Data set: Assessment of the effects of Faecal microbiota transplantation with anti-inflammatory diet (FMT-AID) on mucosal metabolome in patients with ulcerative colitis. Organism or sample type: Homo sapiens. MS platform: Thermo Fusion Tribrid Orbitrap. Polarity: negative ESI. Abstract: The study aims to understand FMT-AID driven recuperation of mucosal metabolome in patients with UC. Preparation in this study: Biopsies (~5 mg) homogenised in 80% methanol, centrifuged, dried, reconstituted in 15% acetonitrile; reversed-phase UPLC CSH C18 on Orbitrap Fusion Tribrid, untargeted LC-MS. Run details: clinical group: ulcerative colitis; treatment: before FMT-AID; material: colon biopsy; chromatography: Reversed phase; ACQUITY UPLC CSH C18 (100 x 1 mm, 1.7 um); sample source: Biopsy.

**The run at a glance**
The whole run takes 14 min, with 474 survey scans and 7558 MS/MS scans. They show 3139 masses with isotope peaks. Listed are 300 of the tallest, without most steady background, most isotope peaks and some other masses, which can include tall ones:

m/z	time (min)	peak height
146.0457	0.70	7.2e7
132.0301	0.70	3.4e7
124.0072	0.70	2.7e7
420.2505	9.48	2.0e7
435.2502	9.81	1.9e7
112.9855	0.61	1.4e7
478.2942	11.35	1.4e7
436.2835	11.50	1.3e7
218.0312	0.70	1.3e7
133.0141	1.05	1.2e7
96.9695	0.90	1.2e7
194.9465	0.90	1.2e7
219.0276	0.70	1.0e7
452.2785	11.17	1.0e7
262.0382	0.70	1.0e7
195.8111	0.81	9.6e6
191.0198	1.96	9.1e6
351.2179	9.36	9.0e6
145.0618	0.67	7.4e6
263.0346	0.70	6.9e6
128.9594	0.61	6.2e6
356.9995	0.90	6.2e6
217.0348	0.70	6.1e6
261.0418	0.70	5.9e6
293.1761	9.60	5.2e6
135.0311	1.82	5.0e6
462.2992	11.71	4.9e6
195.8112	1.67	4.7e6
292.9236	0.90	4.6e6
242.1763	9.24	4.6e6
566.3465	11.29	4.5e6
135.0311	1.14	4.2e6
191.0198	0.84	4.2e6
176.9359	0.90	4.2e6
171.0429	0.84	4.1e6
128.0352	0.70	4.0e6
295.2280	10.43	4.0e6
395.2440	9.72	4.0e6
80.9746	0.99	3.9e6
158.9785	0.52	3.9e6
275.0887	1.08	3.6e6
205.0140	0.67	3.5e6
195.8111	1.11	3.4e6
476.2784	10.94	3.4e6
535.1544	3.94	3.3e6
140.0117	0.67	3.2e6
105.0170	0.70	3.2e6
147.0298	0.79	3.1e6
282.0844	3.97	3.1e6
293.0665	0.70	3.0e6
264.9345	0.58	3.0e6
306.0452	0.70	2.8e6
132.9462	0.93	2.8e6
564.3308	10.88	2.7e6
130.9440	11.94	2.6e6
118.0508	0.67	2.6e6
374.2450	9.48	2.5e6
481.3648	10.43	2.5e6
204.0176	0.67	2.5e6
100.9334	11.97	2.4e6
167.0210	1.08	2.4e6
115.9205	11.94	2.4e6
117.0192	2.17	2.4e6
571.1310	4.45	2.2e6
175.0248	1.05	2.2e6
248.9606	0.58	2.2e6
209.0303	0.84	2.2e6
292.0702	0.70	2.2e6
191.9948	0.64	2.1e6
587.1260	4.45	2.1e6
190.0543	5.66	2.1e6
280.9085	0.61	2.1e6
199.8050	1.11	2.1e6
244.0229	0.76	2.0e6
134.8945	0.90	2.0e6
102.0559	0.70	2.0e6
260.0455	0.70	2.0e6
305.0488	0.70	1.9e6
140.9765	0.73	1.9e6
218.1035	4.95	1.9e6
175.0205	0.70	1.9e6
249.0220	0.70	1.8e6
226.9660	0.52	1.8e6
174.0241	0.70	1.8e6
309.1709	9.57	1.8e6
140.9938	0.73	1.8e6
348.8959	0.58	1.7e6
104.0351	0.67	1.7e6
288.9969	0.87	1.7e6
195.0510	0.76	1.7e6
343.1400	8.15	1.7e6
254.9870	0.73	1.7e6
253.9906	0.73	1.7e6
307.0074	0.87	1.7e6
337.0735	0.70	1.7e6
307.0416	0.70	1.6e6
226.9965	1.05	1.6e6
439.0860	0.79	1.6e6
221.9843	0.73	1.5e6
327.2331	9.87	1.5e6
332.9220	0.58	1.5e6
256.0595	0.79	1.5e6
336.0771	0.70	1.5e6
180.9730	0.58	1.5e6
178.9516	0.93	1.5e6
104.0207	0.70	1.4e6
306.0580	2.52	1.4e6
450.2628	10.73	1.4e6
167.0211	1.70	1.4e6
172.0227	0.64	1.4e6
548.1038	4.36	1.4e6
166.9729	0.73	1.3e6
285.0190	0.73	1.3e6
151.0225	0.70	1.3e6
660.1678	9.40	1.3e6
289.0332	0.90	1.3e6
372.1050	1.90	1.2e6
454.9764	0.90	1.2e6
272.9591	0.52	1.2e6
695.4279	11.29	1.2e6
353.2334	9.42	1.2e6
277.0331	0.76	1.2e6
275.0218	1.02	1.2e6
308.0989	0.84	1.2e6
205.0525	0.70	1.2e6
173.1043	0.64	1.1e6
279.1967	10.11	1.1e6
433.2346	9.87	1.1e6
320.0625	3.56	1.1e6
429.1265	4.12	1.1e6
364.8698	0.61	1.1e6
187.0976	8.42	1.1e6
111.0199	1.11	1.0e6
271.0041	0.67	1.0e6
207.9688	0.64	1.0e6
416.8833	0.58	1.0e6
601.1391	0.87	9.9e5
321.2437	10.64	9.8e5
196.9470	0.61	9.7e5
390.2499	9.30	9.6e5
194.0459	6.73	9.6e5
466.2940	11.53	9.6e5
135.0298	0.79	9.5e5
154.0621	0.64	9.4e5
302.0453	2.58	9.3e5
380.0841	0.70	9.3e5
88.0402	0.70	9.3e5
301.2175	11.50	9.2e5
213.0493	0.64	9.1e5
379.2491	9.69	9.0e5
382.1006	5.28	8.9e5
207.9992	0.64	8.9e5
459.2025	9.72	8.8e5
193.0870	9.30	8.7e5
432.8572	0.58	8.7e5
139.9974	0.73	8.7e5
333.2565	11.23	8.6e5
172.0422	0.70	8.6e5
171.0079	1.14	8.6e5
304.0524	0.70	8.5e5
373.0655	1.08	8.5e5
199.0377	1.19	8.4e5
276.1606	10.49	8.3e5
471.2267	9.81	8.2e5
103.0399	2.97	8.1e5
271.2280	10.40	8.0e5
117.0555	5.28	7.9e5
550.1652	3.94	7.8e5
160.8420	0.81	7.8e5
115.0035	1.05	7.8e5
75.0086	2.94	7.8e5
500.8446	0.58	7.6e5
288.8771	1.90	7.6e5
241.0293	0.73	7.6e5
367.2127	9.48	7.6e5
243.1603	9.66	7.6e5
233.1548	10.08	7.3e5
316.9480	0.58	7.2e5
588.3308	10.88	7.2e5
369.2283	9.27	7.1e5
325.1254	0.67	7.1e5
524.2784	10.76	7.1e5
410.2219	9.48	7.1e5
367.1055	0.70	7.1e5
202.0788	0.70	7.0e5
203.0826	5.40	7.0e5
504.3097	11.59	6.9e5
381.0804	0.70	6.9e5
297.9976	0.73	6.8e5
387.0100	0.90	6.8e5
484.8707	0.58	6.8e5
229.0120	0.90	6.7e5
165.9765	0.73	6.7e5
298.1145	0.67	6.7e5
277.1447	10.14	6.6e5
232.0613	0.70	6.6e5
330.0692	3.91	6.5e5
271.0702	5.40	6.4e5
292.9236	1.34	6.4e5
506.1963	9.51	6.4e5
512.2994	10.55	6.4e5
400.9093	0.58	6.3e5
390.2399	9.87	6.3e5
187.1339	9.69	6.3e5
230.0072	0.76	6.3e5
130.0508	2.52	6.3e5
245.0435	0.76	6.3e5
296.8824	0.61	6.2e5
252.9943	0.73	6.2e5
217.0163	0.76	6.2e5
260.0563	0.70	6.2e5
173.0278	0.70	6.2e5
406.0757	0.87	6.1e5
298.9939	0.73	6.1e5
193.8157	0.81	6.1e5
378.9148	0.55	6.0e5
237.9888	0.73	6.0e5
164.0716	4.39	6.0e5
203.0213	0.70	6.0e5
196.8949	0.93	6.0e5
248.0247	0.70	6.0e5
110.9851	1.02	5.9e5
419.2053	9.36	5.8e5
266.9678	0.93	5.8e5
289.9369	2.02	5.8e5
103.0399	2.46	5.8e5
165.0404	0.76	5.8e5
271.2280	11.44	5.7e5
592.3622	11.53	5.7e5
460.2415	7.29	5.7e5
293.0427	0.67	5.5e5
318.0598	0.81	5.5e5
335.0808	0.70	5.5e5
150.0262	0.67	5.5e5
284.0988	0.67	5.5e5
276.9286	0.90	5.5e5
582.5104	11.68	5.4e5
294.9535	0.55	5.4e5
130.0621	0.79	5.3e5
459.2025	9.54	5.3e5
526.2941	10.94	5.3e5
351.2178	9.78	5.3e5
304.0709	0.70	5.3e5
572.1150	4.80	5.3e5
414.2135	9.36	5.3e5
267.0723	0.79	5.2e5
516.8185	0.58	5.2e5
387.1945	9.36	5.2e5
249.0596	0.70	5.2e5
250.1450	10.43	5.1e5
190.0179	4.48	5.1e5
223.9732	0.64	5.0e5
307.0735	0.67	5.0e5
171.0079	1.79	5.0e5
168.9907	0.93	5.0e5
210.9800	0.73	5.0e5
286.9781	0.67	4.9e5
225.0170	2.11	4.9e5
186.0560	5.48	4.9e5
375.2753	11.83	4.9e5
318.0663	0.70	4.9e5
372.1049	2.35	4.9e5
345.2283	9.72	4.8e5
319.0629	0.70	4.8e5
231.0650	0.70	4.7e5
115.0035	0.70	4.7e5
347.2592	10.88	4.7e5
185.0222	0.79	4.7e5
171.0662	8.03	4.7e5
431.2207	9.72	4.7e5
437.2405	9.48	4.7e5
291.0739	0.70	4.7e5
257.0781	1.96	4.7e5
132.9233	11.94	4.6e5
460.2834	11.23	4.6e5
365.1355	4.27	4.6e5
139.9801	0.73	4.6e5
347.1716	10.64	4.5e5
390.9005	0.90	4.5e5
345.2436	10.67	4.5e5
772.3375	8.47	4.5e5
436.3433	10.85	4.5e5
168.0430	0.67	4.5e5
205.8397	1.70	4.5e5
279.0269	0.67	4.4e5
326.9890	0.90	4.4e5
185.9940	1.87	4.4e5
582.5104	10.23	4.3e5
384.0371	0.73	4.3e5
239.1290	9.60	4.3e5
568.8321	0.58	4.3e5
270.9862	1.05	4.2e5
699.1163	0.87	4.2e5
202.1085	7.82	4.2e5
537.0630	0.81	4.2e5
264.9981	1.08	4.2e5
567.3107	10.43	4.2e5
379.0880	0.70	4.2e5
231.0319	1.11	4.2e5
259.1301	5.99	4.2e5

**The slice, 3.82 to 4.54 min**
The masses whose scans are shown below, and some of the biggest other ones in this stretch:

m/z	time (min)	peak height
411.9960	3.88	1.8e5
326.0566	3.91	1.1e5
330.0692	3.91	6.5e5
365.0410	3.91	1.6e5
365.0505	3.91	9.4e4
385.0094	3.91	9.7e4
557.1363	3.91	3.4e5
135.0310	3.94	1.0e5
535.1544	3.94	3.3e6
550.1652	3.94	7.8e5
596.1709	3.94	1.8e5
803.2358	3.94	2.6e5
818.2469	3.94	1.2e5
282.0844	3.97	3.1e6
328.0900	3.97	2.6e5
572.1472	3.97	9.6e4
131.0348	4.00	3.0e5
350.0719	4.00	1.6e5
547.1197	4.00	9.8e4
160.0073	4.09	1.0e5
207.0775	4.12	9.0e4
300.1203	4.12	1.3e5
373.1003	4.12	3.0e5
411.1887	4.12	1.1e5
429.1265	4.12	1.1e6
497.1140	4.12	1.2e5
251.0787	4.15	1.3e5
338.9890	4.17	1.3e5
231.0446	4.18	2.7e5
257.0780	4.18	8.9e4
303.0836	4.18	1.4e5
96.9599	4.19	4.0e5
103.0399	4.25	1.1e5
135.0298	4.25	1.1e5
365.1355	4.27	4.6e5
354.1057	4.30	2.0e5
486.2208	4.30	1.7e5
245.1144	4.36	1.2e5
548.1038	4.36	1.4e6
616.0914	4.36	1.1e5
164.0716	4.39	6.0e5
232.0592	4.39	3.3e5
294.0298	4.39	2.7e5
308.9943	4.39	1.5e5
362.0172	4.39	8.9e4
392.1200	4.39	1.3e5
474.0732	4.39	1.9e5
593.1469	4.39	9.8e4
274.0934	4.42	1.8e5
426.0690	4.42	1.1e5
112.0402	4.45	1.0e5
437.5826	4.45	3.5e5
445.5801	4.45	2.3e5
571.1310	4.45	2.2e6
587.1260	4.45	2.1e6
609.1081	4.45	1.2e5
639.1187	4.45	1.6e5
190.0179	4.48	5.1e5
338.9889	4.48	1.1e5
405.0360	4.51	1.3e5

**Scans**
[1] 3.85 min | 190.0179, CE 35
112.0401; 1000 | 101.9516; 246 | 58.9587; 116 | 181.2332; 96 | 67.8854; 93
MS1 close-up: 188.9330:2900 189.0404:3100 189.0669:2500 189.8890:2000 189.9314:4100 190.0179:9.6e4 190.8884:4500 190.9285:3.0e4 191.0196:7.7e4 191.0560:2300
Not annotated.

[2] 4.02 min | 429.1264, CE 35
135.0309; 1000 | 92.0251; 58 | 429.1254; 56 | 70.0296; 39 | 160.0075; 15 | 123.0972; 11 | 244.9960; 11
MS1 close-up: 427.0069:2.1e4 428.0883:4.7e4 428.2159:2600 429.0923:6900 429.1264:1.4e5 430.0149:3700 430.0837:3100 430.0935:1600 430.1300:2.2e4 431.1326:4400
Ion C16H21N4O10-, likely [M-H]- of C16H22N4O10; structure open. Class: Purine nucleosides.
Peak formulas, by exact mass: m/z 429.1254 precursor; m/z 135.0309 C5H3N4O-; m/z 92.0251 C4H2N3-

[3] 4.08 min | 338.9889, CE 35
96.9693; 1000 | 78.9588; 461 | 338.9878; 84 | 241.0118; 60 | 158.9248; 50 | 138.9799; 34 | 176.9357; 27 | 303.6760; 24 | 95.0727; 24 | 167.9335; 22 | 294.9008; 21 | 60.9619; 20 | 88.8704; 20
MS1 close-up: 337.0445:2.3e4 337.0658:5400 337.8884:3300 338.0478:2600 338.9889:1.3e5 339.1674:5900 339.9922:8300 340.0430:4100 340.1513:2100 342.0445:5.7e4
Ion C6H13O12P2-, likely [M-H]- of C6H14O12P2; structure open. Class: Organooxygen compounds.
Peak formulas, by exact mass: m/z 338.9878 precursor; m/z 241.0118 C6H10O8P- (H3PO4 lost); m/z 96.9693 H2O4P-; m/z 78.9588 O3P-

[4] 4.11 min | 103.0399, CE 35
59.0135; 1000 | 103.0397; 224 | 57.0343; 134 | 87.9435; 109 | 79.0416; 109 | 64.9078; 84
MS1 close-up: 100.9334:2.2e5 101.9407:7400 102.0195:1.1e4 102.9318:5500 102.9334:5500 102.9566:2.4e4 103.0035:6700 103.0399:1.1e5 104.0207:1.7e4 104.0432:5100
Composition C4H7O3-; not identified further.
Peak formulas, by exact mass: m/z 103.0397 precursor; m/z 59.0135 C2H3O2- (C2H4O lost); m/z 57.0343 C3H5O- (CH2O2 lost)

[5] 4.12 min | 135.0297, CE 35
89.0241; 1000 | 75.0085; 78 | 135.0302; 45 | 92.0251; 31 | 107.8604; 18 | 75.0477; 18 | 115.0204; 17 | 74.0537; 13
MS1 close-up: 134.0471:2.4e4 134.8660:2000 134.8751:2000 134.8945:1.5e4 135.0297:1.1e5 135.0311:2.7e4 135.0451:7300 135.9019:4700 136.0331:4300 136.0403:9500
Composition C4H7O5-; not identified further. Possibly formed in the source.
Peak formulas, by exact mass: m/z 135.0302 precursor; m/z 89.0241 C3H5O3- (CH2O2 lost); m/z 75.0085 C2H3O3- (C2H4O2 lost)

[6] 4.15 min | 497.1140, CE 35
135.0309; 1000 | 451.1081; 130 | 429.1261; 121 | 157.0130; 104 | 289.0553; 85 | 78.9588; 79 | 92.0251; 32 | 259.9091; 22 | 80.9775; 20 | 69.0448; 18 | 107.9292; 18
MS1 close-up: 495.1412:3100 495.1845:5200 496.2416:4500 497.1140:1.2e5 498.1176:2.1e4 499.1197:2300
Comes out with scan 2, and the two masses fit one molecule, C16H22N4O10, as [M-H]- there and [M-H+HCOONa]- here. That would make the ion C17H22N4NaO12-.
Peak formulas, by exact mass: m/z 451.1081 C16H20N4NaO10- (CH2O2 lost); m/z 429.1261 C16H21N4O10- (CHNaO2 lost); m/z 135.0309 C5H3N4O-

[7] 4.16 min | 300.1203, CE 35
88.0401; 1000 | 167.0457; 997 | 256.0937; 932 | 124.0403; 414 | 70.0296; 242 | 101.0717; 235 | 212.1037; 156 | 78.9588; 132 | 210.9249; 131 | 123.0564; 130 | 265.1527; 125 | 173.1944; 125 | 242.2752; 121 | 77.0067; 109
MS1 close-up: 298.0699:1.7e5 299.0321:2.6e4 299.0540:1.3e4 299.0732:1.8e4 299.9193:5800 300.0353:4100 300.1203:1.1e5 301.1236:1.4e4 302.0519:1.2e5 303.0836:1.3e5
Ion C12H18N3O6-, likely [M-H]- of C12H19N3O6; structure open.
Peak formulas, by exact mass: m/z 256.0937 C10H14N3O5- (C2H4O lost); m/z 212.1037 C9H14N3O3- (C3H4O3 lost); m/z 167.0457 C7H7N2O3-; m/z 124.0403 C6H6NO2-; m/z 123.0564 C6H7N2O-; m/z 101.0717 C4H9N2O-; m/z 88.0401 C3H6NO2-; m/z 70.0296 C3H4NO-
Structure candidates for C12H19N3O6 [M-H]-, most likely first: CC(NC(=O)C(NC(=O)C1CCC(=O)N1)C(C)O)C(=O)O (in silico): 13%; none of these: 87%

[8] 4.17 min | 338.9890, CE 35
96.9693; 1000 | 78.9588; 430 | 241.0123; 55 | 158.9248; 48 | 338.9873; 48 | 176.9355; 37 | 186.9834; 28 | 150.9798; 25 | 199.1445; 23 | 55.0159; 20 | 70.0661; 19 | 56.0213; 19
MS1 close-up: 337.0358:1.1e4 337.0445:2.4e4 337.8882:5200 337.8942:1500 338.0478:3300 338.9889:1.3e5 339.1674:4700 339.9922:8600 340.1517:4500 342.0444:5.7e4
Ion C6H13O12P2-, likely [M-H]- of C6H14O12P2; structure open. Class: Organooxygen compounds.
Peak formulas, by exact mass: m/z 338.9873 precursor; m/z 241.0123 C6H10O8P- (H3PO4 lost); m/z 96.9693 H2O4P-; m/z 78.9588 O3P-

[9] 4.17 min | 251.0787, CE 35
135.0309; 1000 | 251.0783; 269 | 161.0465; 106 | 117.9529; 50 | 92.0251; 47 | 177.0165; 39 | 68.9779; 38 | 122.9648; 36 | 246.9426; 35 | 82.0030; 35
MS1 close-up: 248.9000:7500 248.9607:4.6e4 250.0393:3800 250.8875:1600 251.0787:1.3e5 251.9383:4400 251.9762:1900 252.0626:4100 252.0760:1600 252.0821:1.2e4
Composition C10H11N4O4-; not identified further. Class: Purine nucleosides.
Peak formulas, by exact mass: m/z 251.0783 precursor; m/z 161.0465 C7H5N4O- (C3H6O3 lost); m/z 135.0309 C5H3N4O-; m/z 92.0251 C4H2N3-

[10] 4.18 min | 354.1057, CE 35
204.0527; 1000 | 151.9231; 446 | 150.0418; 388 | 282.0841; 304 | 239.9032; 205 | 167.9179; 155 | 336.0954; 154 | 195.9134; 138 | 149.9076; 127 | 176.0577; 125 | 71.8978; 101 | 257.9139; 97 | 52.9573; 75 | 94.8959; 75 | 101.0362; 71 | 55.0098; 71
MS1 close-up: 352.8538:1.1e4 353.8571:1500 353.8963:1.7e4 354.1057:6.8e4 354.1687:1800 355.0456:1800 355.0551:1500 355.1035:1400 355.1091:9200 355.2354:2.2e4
Composition C13H16N5O7-; not identified further. Class: Purine nucleosides.
Peak formulas, by exact mass: m/z 282.0841 C10H12N5O5- (C3H4O2 lost); m/z 204.0527 C8H6N5O2-; m/z 176.0577 C7H6N5O-; m/z 150.0418 C5H4N5O-; m/z 101.0362 C3H5N2O2-

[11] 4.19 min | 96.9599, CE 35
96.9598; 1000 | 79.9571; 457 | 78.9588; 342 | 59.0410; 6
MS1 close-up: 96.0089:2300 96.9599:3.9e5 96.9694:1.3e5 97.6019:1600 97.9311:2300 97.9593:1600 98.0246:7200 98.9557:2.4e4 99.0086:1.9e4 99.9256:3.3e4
Composition HO4S-; not identified further. Possibly formed in the source.

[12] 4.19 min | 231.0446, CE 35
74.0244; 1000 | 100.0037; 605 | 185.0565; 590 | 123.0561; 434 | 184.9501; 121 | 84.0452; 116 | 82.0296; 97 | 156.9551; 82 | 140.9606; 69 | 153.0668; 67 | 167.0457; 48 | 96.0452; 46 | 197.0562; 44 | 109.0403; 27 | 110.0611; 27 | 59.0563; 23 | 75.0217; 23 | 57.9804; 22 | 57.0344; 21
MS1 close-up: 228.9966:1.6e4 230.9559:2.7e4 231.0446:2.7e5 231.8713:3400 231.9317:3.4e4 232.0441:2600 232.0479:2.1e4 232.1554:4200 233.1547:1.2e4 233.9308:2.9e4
Ion C8H11N2O4S-, likely [M-H]- of C8H12N2O4S; structure open.
Peak formulas, by exact mass: m/z 197.0562 C8H9N2O4- (H2S lost); m/z 185.0565 C7H9N2O4- (CH2S lost); m/z 167.0457 C7H7N2O3- (CH4OS lost); m/z 153.0668 C7H9N2O2- (CH2O2S lost); m/z 123.0561 C6H7N2O-; m/z 100.0037 C3H2NO3-; m/z 96.0452 C5H6NO-; m/z 84.0452 C4H6NO-; m/z 82.0296 C4H4NO-; m/z 74.0244 C2H4NO2-
Structure candidates for C8H12N2O4S [M-H]-, most likely first: 2-[(3-acetyl-1,3-thiazolidine-4-carbonyl)amino]acetic acid, CC(=O)N1CSCC1C(=O)NCC(=O)O: 47%; O=C(O)CNC(=O)CC(=O)C1CSCN1 (in silico): 5%; none of these: 48%

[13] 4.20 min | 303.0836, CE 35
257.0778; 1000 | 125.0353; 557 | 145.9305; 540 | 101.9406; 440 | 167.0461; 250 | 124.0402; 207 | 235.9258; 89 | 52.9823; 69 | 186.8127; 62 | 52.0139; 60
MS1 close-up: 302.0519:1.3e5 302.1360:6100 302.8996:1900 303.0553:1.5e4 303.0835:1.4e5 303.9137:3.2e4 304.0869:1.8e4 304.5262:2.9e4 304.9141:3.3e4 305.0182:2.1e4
Composition C11H15N2O8-; not identified further.
Peak formulas, by exact mass: m/z 257.0778 C10H13N2O6- (CH2O2 lost); m/z 167.0461 C7H7N2O3-; m/z 125.0353 C5H5N2O2-; m/z 124.0402 C6H6NO2-

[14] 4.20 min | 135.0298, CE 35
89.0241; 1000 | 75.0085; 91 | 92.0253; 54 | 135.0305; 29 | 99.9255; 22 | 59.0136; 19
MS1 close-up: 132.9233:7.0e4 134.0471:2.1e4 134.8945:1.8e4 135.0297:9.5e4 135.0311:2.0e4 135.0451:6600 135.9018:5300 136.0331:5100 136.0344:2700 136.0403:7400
Composition C4H7O5-; not identified further. Possibly formed in the source.
Peak formulas, by exact mass: m/z 135.0305 precursor; m/z 89.0241 C3H5O3- (CH2O2 lost); m/z 75.0085 C2H3O3- (C2H4O2 lost)

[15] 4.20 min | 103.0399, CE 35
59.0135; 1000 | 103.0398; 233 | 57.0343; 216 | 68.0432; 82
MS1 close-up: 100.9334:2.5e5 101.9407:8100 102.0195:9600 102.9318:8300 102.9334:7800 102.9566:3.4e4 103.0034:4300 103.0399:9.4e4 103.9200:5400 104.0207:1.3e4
Composition C4H7O3-; not identified further.
Peak formulas, by exact mass: m/z 103.0398 precursor; m/z 59.0135 C2H3O2- (C2H4O lost); m/z 57.0343 C3H5O- (CH2O2 lost)

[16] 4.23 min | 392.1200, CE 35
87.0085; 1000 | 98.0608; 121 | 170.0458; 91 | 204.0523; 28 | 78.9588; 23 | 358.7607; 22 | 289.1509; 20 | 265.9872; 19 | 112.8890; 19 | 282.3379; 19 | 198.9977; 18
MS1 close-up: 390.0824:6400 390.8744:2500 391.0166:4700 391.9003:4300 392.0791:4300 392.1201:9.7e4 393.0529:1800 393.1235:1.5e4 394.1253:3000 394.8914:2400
Ion C15H22NO11-, likely [M-H]- of C15H23NO11; structure open.
Peak formulas, by exact mass: m/z 170.0458 C7H8NO4-; m/z 98.0608 C5H8NO-; m/z 87.0085 C3H3O3-
Structure candidates for C15H23NO11 [M-H]-, most likely first: CC(=O)NC1C(O)CC(O)(C(=O)O)OC1C(O)C(COC(C)=O)OC(C)=O: 18%; CC(=O)NC1C(O)CC(O)(C(=O)O)OC1C(OC(C)=O)C(O)COC(C)=O: 12%; CC(=O)NC(C(O)CC(=O)C(=O)O)C(O)C(OC(C)=O)C(O)COC(C)=O: 3%; none of these: 67%

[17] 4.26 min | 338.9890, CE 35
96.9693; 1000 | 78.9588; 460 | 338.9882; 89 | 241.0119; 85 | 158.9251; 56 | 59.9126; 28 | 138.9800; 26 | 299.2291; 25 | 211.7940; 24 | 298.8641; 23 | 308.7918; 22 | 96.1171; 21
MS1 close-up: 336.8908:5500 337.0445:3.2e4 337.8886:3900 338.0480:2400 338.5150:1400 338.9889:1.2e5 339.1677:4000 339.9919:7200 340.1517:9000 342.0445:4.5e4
Ion C6H13O12P2-, likely [M-H]- of C6H14O12P2; structure open. Class: Organooxygen compounds.
Peak formulas, by exact mass: m/z 338.9882 precursor; m/z 241.0119 C6H10O8P- (H3PO4 lost); m/z 96.9693 H2O4P-; m/z 78.9588 O3P-

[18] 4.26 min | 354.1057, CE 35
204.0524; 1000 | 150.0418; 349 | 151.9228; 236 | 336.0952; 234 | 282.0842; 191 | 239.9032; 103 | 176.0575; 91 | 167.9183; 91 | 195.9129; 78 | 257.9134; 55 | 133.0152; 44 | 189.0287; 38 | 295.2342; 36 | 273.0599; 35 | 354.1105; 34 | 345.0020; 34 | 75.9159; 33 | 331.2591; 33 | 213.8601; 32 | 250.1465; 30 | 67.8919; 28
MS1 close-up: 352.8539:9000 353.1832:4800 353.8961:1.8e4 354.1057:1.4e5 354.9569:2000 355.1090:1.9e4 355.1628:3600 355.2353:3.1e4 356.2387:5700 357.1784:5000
Composition C13H16N5O7-; not identified further. Class: Purine nucleosides.
Peak formulas, by exact mass: m/z 336.0952 C13H14N5O6- (H2O lost); m/z 282.0842 C10H12N5O5- (C3H4O2 lost); m/z 204.0524 C8H6N5O2-; m/z 176.0575 C7H6N5O-; m/z 150.0418 C5H4N5O-

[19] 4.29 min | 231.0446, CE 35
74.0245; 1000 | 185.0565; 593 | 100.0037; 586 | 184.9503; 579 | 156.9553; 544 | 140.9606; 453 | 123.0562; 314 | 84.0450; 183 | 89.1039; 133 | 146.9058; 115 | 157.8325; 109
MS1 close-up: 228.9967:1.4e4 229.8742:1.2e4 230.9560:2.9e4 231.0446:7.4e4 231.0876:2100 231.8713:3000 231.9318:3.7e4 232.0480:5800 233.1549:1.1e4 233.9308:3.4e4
Ion C8H11N2O4S-, likely [M-H]- of C8H12N2O4S; structure open. Class: Carboxylic acids and derivatives.
Peak formulas, by exact mass: m/z 185.0565 C7H9N2O4- (CH2S lost); m/z 123.0562 C6H7N2O-; m/z 100.0037 C3H2NO3-; m/z 84.0450 C4H6NO-; m/z 74.0245 C2H4NO2-
Structure candidates for C8H12N2O4S [M-H]-, most likely first: 2-[(3-acetyl-1,3-thiazolidine-4-carbonyl)amino]acetic acid, CC(=O)N1CSCC1C(=O)NCC(=O)O: 47%; O=C(O)CNC(=O)CC(=O)C1CSCN1 (in silico): 5%; none of these: 48%

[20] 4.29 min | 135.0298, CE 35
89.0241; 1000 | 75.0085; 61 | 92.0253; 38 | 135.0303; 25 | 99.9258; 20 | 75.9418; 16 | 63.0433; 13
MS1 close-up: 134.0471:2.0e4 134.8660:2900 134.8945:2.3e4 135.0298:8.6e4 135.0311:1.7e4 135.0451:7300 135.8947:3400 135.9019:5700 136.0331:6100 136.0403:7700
Composition C4H7O5-; not identified further. Possibly formed in the source.
Peak formulas, by exact mass: m/z 135.0303 precursor; m/z 89.0241 C3H5O3- (CH2O2 lost); m/z 75.0085 C2H3O3- (C2H4O2 lost)

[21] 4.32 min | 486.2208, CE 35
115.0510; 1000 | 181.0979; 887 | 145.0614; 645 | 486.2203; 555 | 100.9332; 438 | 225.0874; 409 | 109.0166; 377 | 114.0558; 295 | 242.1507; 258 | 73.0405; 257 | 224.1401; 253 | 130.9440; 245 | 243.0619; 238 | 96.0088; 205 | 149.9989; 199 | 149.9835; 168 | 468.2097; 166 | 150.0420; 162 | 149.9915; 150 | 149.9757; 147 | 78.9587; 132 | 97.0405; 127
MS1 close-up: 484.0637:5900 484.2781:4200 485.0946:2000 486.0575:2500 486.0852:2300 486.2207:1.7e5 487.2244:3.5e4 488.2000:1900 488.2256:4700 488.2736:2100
Composition C20H32N5O9-; not identified further.
Peak formulas, by exact mass: m/z 486.2203 precursor; m/z 468.2097 C20H30N5O8- (H2O lost); m/z 243.0619 C9H11N2O6-; m/z 242.1507 C11H20N3O3-; m/z 225.0874 C10H13N2O4-; m/z 224.1401 C11H18N3O2-; m/z 181.0979 C9H13N2O2-; m/z 150.0420 C5H4N5O-; m/z 145.0614 C5H9N2O3-; m/z 115.0510 C4H7N2O2-; m/z 114.0558 C5H8NO2-; m/z 109.0166 C5H3NO2-•; m/z 97.0405 C4H5N2O-; m/z 96.0088 C4H2NO2-; m/z 73.0405 C2H5N2O-

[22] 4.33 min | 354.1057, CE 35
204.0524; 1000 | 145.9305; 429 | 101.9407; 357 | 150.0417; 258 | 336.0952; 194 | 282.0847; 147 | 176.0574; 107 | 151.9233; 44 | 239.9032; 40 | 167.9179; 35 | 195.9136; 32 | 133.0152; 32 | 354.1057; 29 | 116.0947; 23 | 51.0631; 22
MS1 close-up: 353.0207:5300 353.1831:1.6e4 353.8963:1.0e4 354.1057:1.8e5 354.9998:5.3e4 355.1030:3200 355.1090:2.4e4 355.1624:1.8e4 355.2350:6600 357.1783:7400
Composition C13H16N5O7-; not identified further. Class: Purine nucleosides.
Peak formulas, by exact mass: m/z 354.1057 precursor; m/z 336.0952 C13H14N5O6- (H2O lost); m/z 282.0847 C10H12N5O5- (C3H4O2 lost); m/z 204.0524 C8H6N5O2-; m/z 176.0574 C7H6N5O-; m/z 150.0417 C5H4N5O-

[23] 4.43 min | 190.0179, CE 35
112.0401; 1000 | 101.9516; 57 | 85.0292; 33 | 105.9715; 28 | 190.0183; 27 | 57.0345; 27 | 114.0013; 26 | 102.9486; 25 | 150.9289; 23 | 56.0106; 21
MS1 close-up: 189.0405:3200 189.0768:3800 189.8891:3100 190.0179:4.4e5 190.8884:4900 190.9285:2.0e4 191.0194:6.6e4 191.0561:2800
Ion C6H8NO4S-, likely [M-H]- of C6H9NO4S; structure open.
Peak formulas, by exact mass: m/z 190.0183 precursor; m/z 112.0401 C5H6NO2- (CH2O2S lost)
Structure candidates for C6H9NO4S [M-H]-, most likely first: 2-methyl-1,3-thiazolidine-2,4-dicarboxylic acid, CC1(C(=O)O)NC(C(=O)O)CS1: 14%; 2-(2-oxopropanoylamino)-3-sulfanylpropanoic acid, CC(=O)C(=O)NC(CS)C(=O)O (in silico): 4%; none of these: 82%

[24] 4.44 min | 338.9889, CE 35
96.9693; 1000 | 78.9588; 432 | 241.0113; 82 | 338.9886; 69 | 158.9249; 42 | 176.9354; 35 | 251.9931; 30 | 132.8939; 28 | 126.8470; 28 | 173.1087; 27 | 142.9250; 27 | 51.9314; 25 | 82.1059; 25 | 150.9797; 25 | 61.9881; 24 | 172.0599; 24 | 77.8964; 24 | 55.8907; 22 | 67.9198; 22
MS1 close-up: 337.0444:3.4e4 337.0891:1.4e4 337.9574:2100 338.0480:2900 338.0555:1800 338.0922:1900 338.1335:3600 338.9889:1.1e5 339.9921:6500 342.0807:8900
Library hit: Fosfructose; C6H14O12P2; [M-H]-; O1C(COP(=O)(O)O)C(O)C(O)C1(O)COP(=O)(O)O. The isomer Fructose 1,6-biphosphate (O=C(C(O)COP(=O)(O)O)C(O)C(O)COP(=O)(O)O) fits about as well.
Peak formulas, by exact mass: m/z 338.9886 precursor; m/z 241.0113 C6H10O8P- (H3PO4 lost); m/z 150.9797 C3H4O5P-; m/z 96.9693 H2O4P-; m/z 78.9588 O3P-

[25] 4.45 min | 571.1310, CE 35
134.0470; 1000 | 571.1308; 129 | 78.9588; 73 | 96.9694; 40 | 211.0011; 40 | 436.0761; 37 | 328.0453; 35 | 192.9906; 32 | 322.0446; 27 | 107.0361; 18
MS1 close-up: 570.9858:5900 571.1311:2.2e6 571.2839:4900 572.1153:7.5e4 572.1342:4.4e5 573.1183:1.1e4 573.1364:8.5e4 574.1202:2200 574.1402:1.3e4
Tentatively Nc1ccn(C2OC(COP(=O)(O)OC3C(CO)OC(n4cnc5c(N)ncnc54)C3O)C(O)C2O)c(=O)n1 or a related isomer (C19H25N8O11P, [M-H]-). Class: Pyrimidine nucleotides.
Peak formulas, by exact mass: m/z 571.1308 precursor; m/z 134.0470 C5H4N5-; m/z 78.9588 O3P-
Structure candidates for C19H25N8O11P [M-H]-, most likely first: Nc1ccn(C2OC(COP(=O)(O)OC3C(CO)OC(n4cnc5c(N)ncnc54)C3O)C(O)C2O)c(=O)n1: 28%; CpA, Nc1ccn(C2OC(CO)C(OP(=O)(O)OCC3OC(n4cnc5c(N)ncnc54)C(O)C3O)C2O)c(=O)n1: 20%; Nc1ccn(C2OC(CO)C(O)C2OP(=O)(O)OCC2OC(n3cnc4c(N)ncnc43)C(O)C2O)c(=O)n1: 13%; Nc1ccn(C2OC(COP(=O)(O)OC3C(O)C(CO)OC3n3cnc4c(N)ncnc43)C(O)C2O)c(=O)n1: 7%; none of these: 32%

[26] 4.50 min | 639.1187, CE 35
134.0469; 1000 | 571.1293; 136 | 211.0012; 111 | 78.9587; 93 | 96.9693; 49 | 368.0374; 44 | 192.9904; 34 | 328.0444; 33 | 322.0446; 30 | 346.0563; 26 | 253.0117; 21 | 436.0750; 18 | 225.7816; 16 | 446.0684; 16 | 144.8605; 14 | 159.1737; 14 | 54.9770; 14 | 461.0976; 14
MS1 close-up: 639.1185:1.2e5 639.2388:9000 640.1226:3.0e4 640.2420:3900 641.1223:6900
Comes out with scan 25, and together they fit one molecule, C19H25N8O11P, as [M-H]- there and [M-H+HCOONa]- here. Tentatively Nc1ccn(C2OC(COP(=O)(O)OC3C(CO)OC(n4cnc5c(N)ncnc54)C3O)C(O)C2O)c(=O)n1 or a related isomer (C19H25N8O11P, [M-H+HCOONa]-). Another ion of the same compound would help confirm this.
Peak formulas, by exact mass: m/z 571.1293 C19H24N8O11P- (CHNaO2 lost); m/z 96.9693 H2O4P-; m/z 78.9587 O3P-

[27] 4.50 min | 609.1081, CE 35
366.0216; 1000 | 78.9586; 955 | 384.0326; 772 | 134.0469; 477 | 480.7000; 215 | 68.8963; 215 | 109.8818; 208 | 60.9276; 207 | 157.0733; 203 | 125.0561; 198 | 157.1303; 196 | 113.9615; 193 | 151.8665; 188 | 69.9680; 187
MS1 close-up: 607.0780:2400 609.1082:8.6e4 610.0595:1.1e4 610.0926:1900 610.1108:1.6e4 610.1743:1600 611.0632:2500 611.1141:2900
Tentatively Nc1ccn(C2OC(COP(=O)(O)OC3C(CO)OC(n4cnc5c(=O)[nH]c(N)nc54)C3O)C(O)C2O)c(=O)n1 or a related isomer (C19H25N8O12P, [M+Na-2H]-). Another ion of the same compound would help confirm this.
Peak formulas, by exact mass: m/z 157.0733 C5H9N4O2-; m/z 78.9586 O3P-

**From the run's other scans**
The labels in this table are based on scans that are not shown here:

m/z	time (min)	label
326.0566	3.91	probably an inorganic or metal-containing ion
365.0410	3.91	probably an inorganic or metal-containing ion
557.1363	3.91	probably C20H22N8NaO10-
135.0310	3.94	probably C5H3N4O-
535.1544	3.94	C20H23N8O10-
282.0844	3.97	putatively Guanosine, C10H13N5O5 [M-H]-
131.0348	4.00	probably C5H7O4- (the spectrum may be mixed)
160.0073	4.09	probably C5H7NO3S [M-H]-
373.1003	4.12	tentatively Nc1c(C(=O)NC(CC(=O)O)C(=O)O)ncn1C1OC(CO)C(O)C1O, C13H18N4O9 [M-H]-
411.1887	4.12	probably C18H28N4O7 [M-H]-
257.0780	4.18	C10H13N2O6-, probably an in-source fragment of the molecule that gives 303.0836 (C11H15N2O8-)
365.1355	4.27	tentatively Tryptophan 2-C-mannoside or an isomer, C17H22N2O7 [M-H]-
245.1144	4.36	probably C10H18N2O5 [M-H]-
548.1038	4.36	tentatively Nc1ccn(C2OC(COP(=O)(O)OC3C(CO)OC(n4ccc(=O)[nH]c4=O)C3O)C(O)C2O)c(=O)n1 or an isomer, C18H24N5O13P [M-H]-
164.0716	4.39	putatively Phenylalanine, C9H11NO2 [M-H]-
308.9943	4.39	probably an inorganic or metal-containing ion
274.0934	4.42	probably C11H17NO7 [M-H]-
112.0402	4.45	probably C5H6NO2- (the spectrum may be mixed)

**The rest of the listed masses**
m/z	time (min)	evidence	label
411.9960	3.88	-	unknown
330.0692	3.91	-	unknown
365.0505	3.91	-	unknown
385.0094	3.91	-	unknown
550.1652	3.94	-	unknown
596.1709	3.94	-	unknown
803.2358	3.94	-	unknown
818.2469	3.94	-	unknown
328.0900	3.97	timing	probably [M+HCOO]- of the molecule that gives 282.0844 (putatively Guanosine)
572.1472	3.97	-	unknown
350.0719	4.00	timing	probably [M-H+HCOONa]- of the molecule that gives 282.0844 (putatively Guanosine)
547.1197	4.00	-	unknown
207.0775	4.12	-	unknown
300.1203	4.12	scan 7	probably C12H19N3O6 [M-H]-
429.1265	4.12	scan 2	probably C16H22N4O10 [M-H]-
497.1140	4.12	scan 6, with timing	probably [M-H+HCOONa]- of the molecule that gives 429.1265 (C16H22N4O10)
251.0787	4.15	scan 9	C10H11N4O4-
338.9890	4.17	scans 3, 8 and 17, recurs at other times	probably C6H14O12P2 [M-H]- (perhaps background, or a peak's tail)
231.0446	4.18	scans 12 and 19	probably C8H12N2O4S [M-H]-
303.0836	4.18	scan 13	C11H15N2O8-
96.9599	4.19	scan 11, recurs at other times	probably HO4S- (perhaps background, or a peak's tail)
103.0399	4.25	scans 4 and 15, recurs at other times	C4H7O3- (perhaps background, or a peak's tail)
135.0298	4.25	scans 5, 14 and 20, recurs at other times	C4H7O5- (perhaps background, or a peak's tail)
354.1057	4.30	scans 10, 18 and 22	C13H16N5O7-
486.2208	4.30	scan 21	C20H32N5O9-
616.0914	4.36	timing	probably [M-H+HCOONa]- of the molecule that gives 548.1038 (C18H24N5O13P)
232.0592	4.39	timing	probably [M-H+HCOONa]- of the molecule that gives 164.0716 (putatively Phenylalanine)
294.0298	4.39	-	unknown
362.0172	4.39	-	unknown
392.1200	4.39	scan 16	probably C15H23NO11 [M-H]-
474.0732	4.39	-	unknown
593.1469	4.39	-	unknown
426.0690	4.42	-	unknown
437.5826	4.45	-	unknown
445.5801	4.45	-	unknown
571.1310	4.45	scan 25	tentatively Nc1ccn(C2OC(COP(=O)(O)OC3C(CO)OC(n4cnc5c(N)ncnc54)C3O)C(O)C2O)c(=O)n1 or an isomer, C19H25N8O11P [M-H]-
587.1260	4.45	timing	probably [M-H]- of the molecule that gives 609.1081 (C19H25N8O12P)
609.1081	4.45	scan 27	tentatively Nc1ccn(C2OC(COP(=O)(O)OC3C(CO)OC(n4cnc5c(=O)[nH]c(N)nc54)C3O)C(O)C2O)c(=O)n1 or an isomer, C19H25N8O12P [M+Na-2H]-
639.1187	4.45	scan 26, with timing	probably [M-H+HCOONa]- of the molecule that gives 571.1310 (C19H25N8O11P)
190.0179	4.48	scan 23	probably C6H9NO4S [M-H]-
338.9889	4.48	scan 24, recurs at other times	putatively Fosfructose or an isomer, C6H14O12P2 [M-H]- (perhaps background, or a peak's tail)
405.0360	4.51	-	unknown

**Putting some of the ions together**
- At 3.97 min, 3 masses probably come from one molecule, putatively Guanosine (C10H13N5O5): 282.0844 [M-H]-, 328.0900 [M+HCOO]- and 350.0719 [M-H+HCOONa]-.
- At 4.12 min, 2 masses probably come from one molecule, C16H22N4O10: 429.1265 [M-H]- and 497.1140 [M-H+HCOONa]-.
- At 4.36 min, 2 masses probably come from one molecule, tentatively Nc1ccn(C2OC(COP(=O)(O)OC3C(CO)OC(n4ccc(=O)[nH]c4=O)C3O)C(O)C2O)c(=O)n1 or an isomer (C18H24N5O13P): 548.1038 [M-H]- and 616.0914 [M-H+HCOONa]-.
- At 4.39 min, 2 masses probably come from one molecule, putatively Phenylalanine (C9H11NO2): 164.0716 [M-H]- and 232.0592 [M-H+HCOONa]-.
- At 4.45 min, 2 masses probably come from one molecule, tentatively Nc1ccn(C2OC(COP(=O)(O)OC3C(CO)OC(n4cnc5c(N)ncnc54)C3O)C(O)C2O)c(=O)n1 or an isomer (C19H25N8O11P): 571.1310 [M-H]- and 639.1187 [M-H+HCOONa]-.
- At 4.45 min, 2 masses probably come from one molecule, tentatively Nc1ccn(C2OC(COP(=O)(O)OC3C(CO)OC(n4cnc5c(=O)[nH]c(N)nc54)C3O)C(O)C2O)c(=O)n1 or an isomer (C19H25N8O12P): 609.1081 [M+Na-2H]- and 587.1260 [M-H]-.